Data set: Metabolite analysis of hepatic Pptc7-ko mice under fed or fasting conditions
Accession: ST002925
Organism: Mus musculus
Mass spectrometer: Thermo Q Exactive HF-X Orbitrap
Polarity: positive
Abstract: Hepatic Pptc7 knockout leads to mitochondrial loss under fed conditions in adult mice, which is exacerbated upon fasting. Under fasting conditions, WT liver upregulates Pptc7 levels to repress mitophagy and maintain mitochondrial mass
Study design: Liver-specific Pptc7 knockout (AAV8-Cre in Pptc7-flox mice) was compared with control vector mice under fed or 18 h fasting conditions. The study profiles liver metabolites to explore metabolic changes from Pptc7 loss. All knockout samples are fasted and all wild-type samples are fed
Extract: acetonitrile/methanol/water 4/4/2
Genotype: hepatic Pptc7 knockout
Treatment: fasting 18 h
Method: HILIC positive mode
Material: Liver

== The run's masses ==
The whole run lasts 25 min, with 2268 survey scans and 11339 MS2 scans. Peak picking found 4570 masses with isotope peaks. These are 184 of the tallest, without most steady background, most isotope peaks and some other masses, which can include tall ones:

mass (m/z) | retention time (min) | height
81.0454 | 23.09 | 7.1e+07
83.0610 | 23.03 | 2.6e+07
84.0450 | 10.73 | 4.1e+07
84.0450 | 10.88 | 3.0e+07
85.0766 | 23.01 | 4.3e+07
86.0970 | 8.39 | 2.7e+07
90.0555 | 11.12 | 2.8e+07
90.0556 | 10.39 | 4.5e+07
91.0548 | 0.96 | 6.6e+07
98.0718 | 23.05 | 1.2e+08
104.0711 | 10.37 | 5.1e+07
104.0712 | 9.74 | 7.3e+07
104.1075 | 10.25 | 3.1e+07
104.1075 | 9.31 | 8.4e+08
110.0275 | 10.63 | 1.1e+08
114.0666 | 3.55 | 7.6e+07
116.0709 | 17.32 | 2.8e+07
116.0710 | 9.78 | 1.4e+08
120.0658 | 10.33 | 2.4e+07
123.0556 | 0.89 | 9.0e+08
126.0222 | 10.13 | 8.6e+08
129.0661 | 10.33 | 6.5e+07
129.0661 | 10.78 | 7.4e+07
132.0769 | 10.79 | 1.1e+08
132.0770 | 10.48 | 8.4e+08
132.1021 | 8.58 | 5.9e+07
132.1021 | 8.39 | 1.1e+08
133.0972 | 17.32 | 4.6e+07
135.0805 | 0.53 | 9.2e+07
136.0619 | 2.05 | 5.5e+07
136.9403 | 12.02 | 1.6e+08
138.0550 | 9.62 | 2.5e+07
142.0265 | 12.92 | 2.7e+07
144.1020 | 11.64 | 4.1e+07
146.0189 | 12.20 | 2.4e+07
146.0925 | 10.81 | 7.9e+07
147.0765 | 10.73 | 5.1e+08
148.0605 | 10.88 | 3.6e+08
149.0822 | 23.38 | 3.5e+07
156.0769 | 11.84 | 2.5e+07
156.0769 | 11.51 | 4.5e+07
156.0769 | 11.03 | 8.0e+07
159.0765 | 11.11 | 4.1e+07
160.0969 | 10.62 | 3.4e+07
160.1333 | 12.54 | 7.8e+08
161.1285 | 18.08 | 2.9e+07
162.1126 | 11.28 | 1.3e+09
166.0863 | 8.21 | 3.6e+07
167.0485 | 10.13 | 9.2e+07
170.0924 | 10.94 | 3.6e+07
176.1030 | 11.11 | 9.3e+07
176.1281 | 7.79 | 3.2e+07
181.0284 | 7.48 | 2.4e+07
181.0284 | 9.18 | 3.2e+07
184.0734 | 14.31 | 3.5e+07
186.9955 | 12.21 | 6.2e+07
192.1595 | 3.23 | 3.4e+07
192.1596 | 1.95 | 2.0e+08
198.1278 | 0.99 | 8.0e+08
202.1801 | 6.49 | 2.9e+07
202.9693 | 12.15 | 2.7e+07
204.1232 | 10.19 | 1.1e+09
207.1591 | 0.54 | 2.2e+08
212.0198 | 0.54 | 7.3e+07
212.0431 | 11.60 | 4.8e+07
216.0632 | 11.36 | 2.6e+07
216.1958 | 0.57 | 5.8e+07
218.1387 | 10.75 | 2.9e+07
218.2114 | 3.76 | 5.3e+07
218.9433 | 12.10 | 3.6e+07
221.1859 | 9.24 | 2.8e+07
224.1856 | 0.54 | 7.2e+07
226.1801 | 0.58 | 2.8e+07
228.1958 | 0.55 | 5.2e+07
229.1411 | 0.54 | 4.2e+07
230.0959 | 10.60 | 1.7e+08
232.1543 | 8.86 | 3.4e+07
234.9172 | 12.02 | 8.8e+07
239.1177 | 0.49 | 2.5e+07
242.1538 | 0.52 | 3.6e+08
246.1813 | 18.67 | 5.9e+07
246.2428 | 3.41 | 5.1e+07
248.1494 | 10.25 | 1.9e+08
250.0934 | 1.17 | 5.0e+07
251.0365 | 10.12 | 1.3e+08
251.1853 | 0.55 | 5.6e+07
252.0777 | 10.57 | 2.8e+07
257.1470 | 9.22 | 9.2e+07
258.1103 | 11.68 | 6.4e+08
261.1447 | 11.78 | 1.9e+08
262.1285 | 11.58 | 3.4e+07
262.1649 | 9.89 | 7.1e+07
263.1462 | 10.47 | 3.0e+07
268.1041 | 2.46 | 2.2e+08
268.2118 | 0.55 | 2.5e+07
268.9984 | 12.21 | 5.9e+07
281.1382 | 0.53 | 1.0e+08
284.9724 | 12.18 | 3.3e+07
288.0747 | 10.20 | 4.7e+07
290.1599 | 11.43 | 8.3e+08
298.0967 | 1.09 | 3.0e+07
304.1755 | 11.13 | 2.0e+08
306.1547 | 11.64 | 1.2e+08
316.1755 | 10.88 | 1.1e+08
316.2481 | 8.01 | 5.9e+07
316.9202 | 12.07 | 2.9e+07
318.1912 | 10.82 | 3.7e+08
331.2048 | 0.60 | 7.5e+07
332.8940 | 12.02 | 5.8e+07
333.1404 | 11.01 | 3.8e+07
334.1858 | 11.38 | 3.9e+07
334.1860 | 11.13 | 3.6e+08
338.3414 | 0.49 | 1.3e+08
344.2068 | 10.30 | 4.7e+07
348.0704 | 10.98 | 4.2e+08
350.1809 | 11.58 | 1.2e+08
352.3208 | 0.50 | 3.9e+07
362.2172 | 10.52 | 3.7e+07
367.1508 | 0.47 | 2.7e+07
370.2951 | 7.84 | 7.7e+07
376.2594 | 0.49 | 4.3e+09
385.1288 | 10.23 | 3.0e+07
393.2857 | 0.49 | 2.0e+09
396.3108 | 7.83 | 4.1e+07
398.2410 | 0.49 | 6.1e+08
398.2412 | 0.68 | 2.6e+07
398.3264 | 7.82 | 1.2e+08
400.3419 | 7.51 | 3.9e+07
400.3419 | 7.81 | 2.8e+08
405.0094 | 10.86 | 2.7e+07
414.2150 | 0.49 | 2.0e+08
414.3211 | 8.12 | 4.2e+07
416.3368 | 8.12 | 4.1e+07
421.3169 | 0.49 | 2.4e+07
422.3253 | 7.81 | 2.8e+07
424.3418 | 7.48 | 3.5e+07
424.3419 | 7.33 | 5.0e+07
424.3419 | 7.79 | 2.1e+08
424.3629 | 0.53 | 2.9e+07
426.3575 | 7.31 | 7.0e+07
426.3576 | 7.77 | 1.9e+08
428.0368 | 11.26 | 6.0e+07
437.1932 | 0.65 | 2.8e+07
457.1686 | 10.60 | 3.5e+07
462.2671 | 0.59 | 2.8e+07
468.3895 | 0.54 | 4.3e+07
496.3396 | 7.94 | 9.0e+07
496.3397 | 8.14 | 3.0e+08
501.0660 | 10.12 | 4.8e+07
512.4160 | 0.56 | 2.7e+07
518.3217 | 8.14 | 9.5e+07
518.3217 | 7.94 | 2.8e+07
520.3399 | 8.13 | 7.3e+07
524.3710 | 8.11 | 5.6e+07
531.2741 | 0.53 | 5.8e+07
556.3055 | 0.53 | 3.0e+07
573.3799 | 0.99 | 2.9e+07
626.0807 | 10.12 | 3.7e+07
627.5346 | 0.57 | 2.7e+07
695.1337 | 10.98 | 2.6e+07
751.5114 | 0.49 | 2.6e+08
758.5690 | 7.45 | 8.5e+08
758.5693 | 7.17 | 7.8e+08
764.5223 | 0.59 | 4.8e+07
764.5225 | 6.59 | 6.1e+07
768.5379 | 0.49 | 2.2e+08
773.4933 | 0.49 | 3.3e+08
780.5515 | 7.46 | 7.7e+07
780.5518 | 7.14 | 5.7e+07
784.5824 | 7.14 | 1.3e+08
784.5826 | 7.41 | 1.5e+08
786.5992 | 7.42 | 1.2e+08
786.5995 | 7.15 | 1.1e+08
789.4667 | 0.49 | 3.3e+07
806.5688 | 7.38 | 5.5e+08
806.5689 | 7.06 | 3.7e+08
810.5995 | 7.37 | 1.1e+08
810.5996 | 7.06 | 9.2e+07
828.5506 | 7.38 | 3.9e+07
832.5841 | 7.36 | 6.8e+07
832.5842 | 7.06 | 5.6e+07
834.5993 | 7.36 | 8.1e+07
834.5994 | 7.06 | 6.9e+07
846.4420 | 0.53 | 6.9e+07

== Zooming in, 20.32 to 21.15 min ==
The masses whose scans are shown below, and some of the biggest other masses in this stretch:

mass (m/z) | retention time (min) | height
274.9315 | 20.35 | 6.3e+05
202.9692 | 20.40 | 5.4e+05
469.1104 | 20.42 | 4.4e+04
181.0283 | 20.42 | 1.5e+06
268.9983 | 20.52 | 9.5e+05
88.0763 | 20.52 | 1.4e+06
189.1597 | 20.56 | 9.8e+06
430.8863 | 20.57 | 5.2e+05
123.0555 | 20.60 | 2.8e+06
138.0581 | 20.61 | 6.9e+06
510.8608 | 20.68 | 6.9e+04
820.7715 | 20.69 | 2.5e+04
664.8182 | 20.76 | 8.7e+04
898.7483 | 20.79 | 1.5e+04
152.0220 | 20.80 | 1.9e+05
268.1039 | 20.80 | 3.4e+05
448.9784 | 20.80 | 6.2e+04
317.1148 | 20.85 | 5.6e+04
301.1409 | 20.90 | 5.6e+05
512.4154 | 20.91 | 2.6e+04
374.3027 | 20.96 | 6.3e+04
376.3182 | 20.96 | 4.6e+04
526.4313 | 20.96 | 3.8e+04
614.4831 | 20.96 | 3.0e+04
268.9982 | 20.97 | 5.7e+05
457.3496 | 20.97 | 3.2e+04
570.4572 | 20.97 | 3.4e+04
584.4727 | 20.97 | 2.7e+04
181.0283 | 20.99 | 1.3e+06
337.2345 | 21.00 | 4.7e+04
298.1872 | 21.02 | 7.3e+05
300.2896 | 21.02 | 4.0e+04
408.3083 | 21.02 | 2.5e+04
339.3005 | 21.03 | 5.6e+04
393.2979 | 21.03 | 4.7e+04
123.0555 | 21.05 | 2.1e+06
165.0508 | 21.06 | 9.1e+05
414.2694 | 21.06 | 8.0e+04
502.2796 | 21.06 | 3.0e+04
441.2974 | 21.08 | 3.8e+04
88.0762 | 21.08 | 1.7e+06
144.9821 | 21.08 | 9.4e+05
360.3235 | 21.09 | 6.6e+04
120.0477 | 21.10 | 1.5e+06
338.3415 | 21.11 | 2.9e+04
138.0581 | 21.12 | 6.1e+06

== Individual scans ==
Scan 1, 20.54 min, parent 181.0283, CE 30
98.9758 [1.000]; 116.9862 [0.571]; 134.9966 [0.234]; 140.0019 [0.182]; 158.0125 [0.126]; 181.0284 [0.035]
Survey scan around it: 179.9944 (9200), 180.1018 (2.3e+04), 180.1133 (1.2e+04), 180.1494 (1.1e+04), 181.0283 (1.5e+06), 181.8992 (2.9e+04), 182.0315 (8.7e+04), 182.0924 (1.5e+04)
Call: Likely calcium adduct ion: CaC6H9N2O2+.

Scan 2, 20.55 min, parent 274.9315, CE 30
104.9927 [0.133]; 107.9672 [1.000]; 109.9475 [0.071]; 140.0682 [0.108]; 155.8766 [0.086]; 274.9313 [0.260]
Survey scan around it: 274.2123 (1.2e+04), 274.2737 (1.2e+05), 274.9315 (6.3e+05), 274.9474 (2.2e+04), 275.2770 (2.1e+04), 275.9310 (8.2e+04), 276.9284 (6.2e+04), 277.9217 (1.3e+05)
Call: Likely inorganic or metal-containing ion. A better scan would help confirm this.

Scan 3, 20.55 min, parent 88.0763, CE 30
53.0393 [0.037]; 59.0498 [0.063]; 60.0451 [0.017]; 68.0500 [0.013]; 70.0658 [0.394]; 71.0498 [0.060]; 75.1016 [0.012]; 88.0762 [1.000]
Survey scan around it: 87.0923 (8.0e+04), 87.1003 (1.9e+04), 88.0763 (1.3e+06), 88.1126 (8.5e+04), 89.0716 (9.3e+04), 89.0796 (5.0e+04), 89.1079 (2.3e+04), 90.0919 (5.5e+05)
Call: Ion C4H10NO+, likely [M+H]+ of C4H9NO; structure open.
Peak formulas, by exact mass: 53.0393 = C4H5+ (loss of H2O + NH3); 59.0498 = C3H7O+ (loss of CH3N); 60.0451 = C2H6NO+ (loss of C2H4); 70.0658 = C4H8N+ (loss of H2O); 71.0498 = C4H7O+ (loss of NH3); 88.0762 = precursor
Ranked candidates for C4H9NO [M+H]+: 3-aminobut-3-en-2-ol, C=C(N)C(C)O (0.12); 1-aminobut-3-en-1-ol, C=CCC(N)O (0.04); 2-methylazetidin-2-ol, CC1(O)CCN1 (0.04); other (0.80)

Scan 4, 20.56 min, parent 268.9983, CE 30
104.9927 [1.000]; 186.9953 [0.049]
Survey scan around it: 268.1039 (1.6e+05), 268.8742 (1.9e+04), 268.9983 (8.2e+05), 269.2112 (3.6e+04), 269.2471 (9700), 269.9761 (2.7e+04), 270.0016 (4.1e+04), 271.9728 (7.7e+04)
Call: Likely salt cluster ion: C6H9O6Na4+.

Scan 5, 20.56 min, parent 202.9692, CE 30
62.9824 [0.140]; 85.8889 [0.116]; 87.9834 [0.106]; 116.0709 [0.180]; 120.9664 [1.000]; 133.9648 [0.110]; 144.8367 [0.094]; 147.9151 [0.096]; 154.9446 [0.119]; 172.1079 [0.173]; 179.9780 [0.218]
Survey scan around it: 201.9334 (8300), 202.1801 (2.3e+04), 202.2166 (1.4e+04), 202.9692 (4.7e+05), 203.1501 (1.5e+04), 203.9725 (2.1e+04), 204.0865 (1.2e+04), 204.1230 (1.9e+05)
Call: Likely inorganic or metal-containing ion.

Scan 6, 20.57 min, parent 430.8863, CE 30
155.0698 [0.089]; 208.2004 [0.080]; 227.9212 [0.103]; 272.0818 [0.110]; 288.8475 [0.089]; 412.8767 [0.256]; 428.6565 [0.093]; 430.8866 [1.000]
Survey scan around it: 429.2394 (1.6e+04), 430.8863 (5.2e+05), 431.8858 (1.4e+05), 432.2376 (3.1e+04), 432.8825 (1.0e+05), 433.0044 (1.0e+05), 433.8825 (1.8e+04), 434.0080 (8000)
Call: Likely inorganic or metal-containing ion.

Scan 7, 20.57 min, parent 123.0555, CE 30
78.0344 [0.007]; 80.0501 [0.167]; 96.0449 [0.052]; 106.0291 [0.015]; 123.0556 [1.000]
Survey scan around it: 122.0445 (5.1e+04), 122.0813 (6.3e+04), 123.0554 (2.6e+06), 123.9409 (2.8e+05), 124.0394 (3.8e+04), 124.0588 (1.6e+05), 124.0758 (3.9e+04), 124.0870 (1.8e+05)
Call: [M+H]+ of C6H6N2O; best candidate, uncertain: Nicotinamide, NC(=O)c1cccnc1. Class: Pyridines and derivatives.
Peak formulas, by exact mass: 78.0344 = C5H4N+ (loss of CH3NO); 80.0501 = C5H6N+ (loss of HNCO); 96.0449 = C5H6NO+ (loss of HCN); 106.0291 = C6H4NO+ (loss of NH3); 123.0556 = precursor
Ranked candidates for C6H6N2O [M+H]+: Nicotinamide, NC(=O)c1cccnc1 (0.65); other (0.35)

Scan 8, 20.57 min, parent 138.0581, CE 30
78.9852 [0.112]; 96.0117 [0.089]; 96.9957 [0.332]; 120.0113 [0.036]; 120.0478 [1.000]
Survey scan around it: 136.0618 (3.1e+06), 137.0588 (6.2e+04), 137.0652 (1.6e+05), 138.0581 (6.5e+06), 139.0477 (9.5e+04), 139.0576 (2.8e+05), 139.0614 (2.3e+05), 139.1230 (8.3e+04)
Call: Mass differences fit H2O to 120.0478, C3H9N to 78.9852. No formula scored well. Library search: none.

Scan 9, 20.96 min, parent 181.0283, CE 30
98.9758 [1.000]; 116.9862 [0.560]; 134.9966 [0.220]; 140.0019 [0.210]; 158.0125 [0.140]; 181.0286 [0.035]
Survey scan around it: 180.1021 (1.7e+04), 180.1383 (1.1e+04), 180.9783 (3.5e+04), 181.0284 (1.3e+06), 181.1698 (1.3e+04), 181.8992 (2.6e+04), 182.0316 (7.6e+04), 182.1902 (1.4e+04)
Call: Likely calcium adduct ion: CaC6H9N2O2+.

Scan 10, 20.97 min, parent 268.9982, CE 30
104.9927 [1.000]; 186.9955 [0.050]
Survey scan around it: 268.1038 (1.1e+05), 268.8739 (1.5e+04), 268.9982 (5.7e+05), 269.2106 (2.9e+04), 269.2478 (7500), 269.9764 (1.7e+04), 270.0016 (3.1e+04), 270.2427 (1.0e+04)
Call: Likely salt cluster ion: C6H9O6Na4+.

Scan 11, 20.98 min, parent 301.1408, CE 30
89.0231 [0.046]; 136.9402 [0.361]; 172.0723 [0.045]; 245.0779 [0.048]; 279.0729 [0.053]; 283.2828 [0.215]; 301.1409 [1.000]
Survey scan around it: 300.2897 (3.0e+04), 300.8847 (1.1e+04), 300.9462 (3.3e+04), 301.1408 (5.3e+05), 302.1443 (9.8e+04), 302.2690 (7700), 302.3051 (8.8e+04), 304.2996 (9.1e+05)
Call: Mass differences fit C4H8 to 245.0779. Small ions: 89.0231 C3H5O3+. No formula scored well. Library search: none.

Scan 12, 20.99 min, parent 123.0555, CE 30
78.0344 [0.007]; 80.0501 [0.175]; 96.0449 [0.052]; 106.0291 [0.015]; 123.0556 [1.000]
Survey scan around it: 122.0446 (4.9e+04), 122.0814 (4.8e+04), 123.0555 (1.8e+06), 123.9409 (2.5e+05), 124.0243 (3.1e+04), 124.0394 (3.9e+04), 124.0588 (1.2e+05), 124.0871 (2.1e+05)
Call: [M+H]+ of C6H6N2O; best candidate, uncertain: Nicotinamide, NC(=O)c1cccnc1. Class: Pyridines and derivatives.
Peak formulas, by exact mass: 80.0501 = C5H6N+ (loss of HNCO); 96.0449 = C5H6NO+ (loss of HCN); 106.0291 = C6H4NO+ (loss of NH3); 123.0556 = precursor
Ranked candidates for C6H6N2O [M+H]+: Nicotinamide, NC(=O)c1cccnc1 (0.65); other (0.35)

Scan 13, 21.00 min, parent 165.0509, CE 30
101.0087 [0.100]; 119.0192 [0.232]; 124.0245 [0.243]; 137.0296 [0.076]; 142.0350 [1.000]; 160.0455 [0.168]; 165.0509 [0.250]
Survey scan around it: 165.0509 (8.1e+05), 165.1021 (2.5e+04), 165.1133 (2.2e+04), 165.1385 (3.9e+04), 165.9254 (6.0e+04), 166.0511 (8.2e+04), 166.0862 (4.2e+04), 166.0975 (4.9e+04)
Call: Likely magnesium adduct ion: MgC6H9N2O2+.

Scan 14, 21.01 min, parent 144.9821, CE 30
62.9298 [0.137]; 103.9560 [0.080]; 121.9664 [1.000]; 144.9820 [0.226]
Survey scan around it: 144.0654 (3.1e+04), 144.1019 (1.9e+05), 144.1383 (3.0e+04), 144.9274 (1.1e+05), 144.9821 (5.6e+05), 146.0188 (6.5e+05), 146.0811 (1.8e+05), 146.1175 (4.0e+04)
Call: Likely inorganic or metal-containing ion.

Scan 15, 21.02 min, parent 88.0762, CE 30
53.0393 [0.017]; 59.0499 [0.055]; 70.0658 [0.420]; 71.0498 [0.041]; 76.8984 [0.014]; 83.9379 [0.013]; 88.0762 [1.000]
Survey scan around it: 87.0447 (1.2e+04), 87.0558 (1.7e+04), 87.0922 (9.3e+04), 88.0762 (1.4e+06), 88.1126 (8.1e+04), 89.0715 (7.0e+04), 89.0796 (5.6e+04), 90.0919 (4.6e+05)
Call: Ion C4H10NO+, likely [M+H]+ of C4H9NO; structure open.
Peak formulas, by exact mass: 53.0393 = C4H5+ (loss of H2O + NH3); 59.0499 = C3H7O+ (loss of CH3N); 70.0658 = C4H8N+ (loss of H2O); 71.0498 = C4H7O+ (loss of NH3); 88.0762 = precursor
Ranked candidates for C4H9NO [M+H]+: 3-aminobut-3-en-2-ol, C=C(N)C(C)O (0.12); 1-aminobut-3-en-1-ol, C=CCC(N)O (0.04); 2-methylazetidin-2-ol, CC1(O)CCN1 (0.04); other (0.80)

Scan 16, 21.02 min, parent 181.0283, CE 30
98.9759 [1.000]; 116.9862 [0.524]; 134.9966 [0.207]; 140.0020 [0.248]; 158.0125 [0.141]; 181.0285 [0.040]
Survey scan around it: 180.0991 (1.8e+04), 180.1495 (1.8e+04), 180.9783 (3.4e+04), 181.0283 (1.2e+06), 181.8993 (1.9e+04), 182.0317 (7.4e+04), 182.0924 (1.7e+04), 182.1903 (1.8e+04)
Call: Likely calcium adduct ion: CaC6H9N2O2+.

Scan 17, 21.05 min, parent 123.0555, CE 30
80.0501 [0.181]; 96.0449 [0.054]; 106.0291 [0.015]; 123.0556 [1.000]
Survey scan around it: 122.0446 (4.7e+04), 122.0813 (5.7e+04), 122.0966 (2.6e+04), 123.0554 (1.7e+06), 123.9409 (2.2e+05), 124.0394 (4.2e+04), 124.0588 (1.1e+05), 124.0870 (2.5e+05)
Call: [M+H]+ of C6H6N2O; best candidate, uncertain: Nicotinamide, NC(=O)c1cccnc1. Class: Pyridines and derivatives.
Peak formulas, by exact mass: 80.0501 = C5H6N+ (loss of HNCO); 96.0449 = C5H6NO+ (loss of HCN); 106.0291 = C6H4NO+ (loss of NH3); 123.0556 = precursor
Ranked candidates for C6H6N2O [M+H]+: Nicotinamide, NC(=O)c1cccnc1 (0.64); other (0.36)

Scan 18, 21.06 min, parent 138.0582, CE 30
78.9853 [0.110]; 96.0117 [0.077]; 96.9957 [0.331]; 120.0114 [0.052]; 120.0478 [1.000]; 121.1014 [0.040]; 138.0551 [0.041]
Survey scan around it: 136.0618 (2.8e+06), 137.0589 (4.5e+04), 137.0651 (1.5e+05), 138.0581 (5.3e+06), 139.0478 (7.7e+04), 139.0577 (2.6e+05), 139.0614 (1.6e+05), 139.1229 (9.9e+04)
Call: Mass differences fit H2O to 120.0478, C3H9N to 78.9853. No formula scored well. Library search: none.

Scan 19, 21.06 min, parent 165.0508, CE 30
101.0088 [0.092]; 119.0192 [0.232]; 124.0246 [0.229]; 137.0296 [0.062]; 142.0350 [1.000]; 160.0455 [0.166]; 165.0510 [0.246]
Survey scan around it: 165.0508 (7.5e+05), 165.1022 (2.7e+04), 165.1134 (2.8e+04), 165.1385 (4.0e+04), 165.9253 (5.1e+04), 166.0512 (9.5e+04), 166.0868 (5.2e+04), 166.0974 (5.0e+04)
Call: Likely magnesium adduct ion: MgC6H9N2O2+.

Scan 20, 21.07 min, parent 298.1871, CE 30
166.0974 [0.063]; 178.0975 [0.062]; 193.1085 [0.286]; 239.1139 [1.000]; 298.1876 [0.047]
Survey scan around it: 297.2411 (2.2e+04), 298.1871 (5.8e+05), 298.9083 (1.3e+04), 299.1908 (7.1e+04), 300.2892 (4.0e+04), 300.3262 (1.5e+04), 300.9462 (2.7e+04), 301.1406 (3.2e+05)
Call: Tentative composition C13H24N5O3+. Class: Carboxylic acids and derivatives.
Peak formulas, by exact mass: 166.0974 = C8H12N3O+; 178.0975 = C9H12N3O+; 193.1085 = C9H13N4O+; 239.1139 = C10H15N4O3+ (loss of C3H9N); 298.1876 = precursor
Ranked candidates for C13H24N5O3 [M]+: Diphthamide, C[N+](C)(C)C(CCc1nc(CC(N)C(=O)O)c[nH]1)C(N)=O (0.26); other (0.74)

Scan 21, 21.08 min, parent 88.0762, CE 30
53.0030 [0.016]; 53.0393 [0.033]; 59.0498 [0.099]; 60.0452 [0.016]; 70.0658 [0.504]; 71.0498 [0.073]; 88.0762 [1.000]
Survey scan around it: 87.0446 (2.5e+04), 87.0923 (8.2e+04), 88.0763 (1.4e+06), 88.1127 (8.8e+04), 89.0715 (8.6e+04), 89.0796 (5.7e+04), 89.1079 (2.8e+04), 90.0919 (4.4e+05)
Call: Ion C4H10NO+, likely [M+H]+ of C4H9NO; structure open.
Peak formulas, by exact mass: 53.0393 = C4H5+ (loss of H2O + NH3); 59.0498 = C3H7O+ (loss of CH3N); 70.0658 = C4H8N+ (loss of H2O); 71.0498 = C4H7O+ (loss of NH3); 88.0762 = precursor
Ranked candidates for C4H9NO [M+H]+: 3-aminobut-3-en-2-ol, C=C(N)C(C)O (0.12); 1-aminobut-3-en-1-ol, C=CCC(N)O (0.04); 2-methylazetidin-2-ol, CC1(O)CCN1 (0.04); other (0.80)

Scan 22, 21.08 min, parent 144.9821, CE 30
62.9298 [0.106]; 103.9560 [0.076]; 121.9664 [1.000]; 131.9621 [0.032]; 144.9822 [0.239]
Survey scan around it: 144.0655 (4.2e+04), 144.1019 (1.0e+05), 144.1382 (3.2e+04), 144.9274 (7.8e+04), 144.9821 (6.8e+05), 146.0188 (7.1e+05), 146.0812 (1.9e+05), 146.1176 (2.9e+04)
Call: Likely inorganic or metal-containing ion.

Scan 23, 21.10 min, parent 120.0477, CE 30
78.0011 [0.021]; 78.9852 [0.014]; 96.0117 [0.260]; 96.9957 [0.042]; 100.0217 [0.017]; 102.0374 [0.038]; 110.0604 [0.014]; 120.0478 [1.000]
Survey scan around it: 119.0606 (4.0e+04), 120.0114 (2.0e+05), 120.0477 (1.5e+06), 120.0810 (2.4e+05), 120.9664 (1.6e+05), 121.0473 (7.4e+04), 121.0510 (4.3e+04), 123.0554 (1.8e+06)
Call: Mass differences fit H2O to 102.0374. No formula scored well. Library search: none.

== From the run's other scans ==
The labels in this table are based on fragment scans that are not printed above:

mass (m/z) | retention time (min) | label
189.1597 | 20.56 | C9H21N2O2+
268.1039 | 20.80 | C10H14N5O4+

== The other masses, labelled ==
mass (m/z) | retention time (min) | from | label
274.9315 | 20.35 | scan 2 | probably an inorganic or metal-containing ion
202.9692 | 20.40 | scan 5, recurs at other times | probably an inorganic or metal-containing ion (perhaps background, or a peak's tail)
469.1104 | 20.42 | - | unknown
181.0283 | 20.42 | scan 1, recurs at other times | probably a calcium adduct ion (perhaps background, or a peak's tail)
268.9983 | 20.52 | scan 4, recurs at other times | probably a salt cluster ion (perhaps background, or a peak's tail)
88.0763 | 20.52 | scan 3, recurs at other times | probably C4H9NO [M+H]+ (perhaps background, or a peak's tail)
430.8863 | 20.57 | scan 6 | probably an inorganic or metal-containing ion
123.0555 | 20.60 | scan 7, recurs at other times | tentatively Nicotinamide, C6H6N2O [M+H]+ (perhaps background, or a peak's tail)
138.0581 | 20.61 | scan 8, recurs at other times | unknown (perhaps background, or a peak's tail)
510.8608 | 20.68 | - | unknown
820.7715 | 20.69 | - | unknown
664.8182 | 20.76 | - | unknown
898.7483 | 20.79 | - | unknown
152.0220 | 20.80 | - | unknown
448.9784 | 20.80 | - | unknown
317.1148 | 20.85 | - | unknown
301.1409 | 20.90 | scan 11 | unknown
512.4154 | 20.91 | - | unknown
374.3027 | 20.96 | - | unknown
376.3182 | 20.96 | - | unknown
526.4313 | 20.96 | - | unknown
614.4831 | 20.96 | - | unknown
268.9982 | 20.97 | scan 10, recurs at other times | probably a salt cluster ion (perhaps background, or a peak's tail)
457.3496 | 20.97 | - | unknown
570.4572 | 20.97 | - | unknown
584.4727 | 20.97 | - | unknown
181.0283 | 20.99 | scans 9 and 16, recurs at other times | probably a calcium adduct ion (perhaps background, or a peak's tail)
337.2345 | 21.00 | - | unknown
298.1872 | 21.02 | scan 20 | tentatively C13H24N5O3+
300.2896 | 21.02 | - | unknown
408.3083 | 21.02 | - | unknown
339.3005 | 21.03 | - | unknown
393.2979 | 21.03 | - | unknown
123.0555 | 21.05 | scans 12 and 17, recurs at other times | tentatively Nicotinamide, C6H6N2O [M+H]+ (perhaps background, or a peak's tail)
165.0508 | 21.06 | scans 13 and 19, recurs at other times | probably a magnesium adduct ion (perhaps background, or a peak's tail)
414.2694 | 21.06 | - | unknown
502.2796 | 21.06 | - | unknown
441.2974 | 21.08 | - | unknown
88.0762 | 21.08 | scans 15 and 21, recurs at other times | probably C4H9NO [M+H]+ (perhaps background, or a peak's tail)
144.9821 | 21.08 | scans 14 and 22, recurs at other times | probably an inorganic or metal-containing ion (perhaps background, or a peak's tail)
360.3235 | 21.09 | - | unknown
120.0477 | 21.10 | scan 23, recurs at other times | unknown (perhaps background, or a peak's tail)
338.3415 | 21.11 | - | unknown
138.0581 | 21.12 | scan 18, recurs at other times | unknown (perhaps background, or a peak's tail)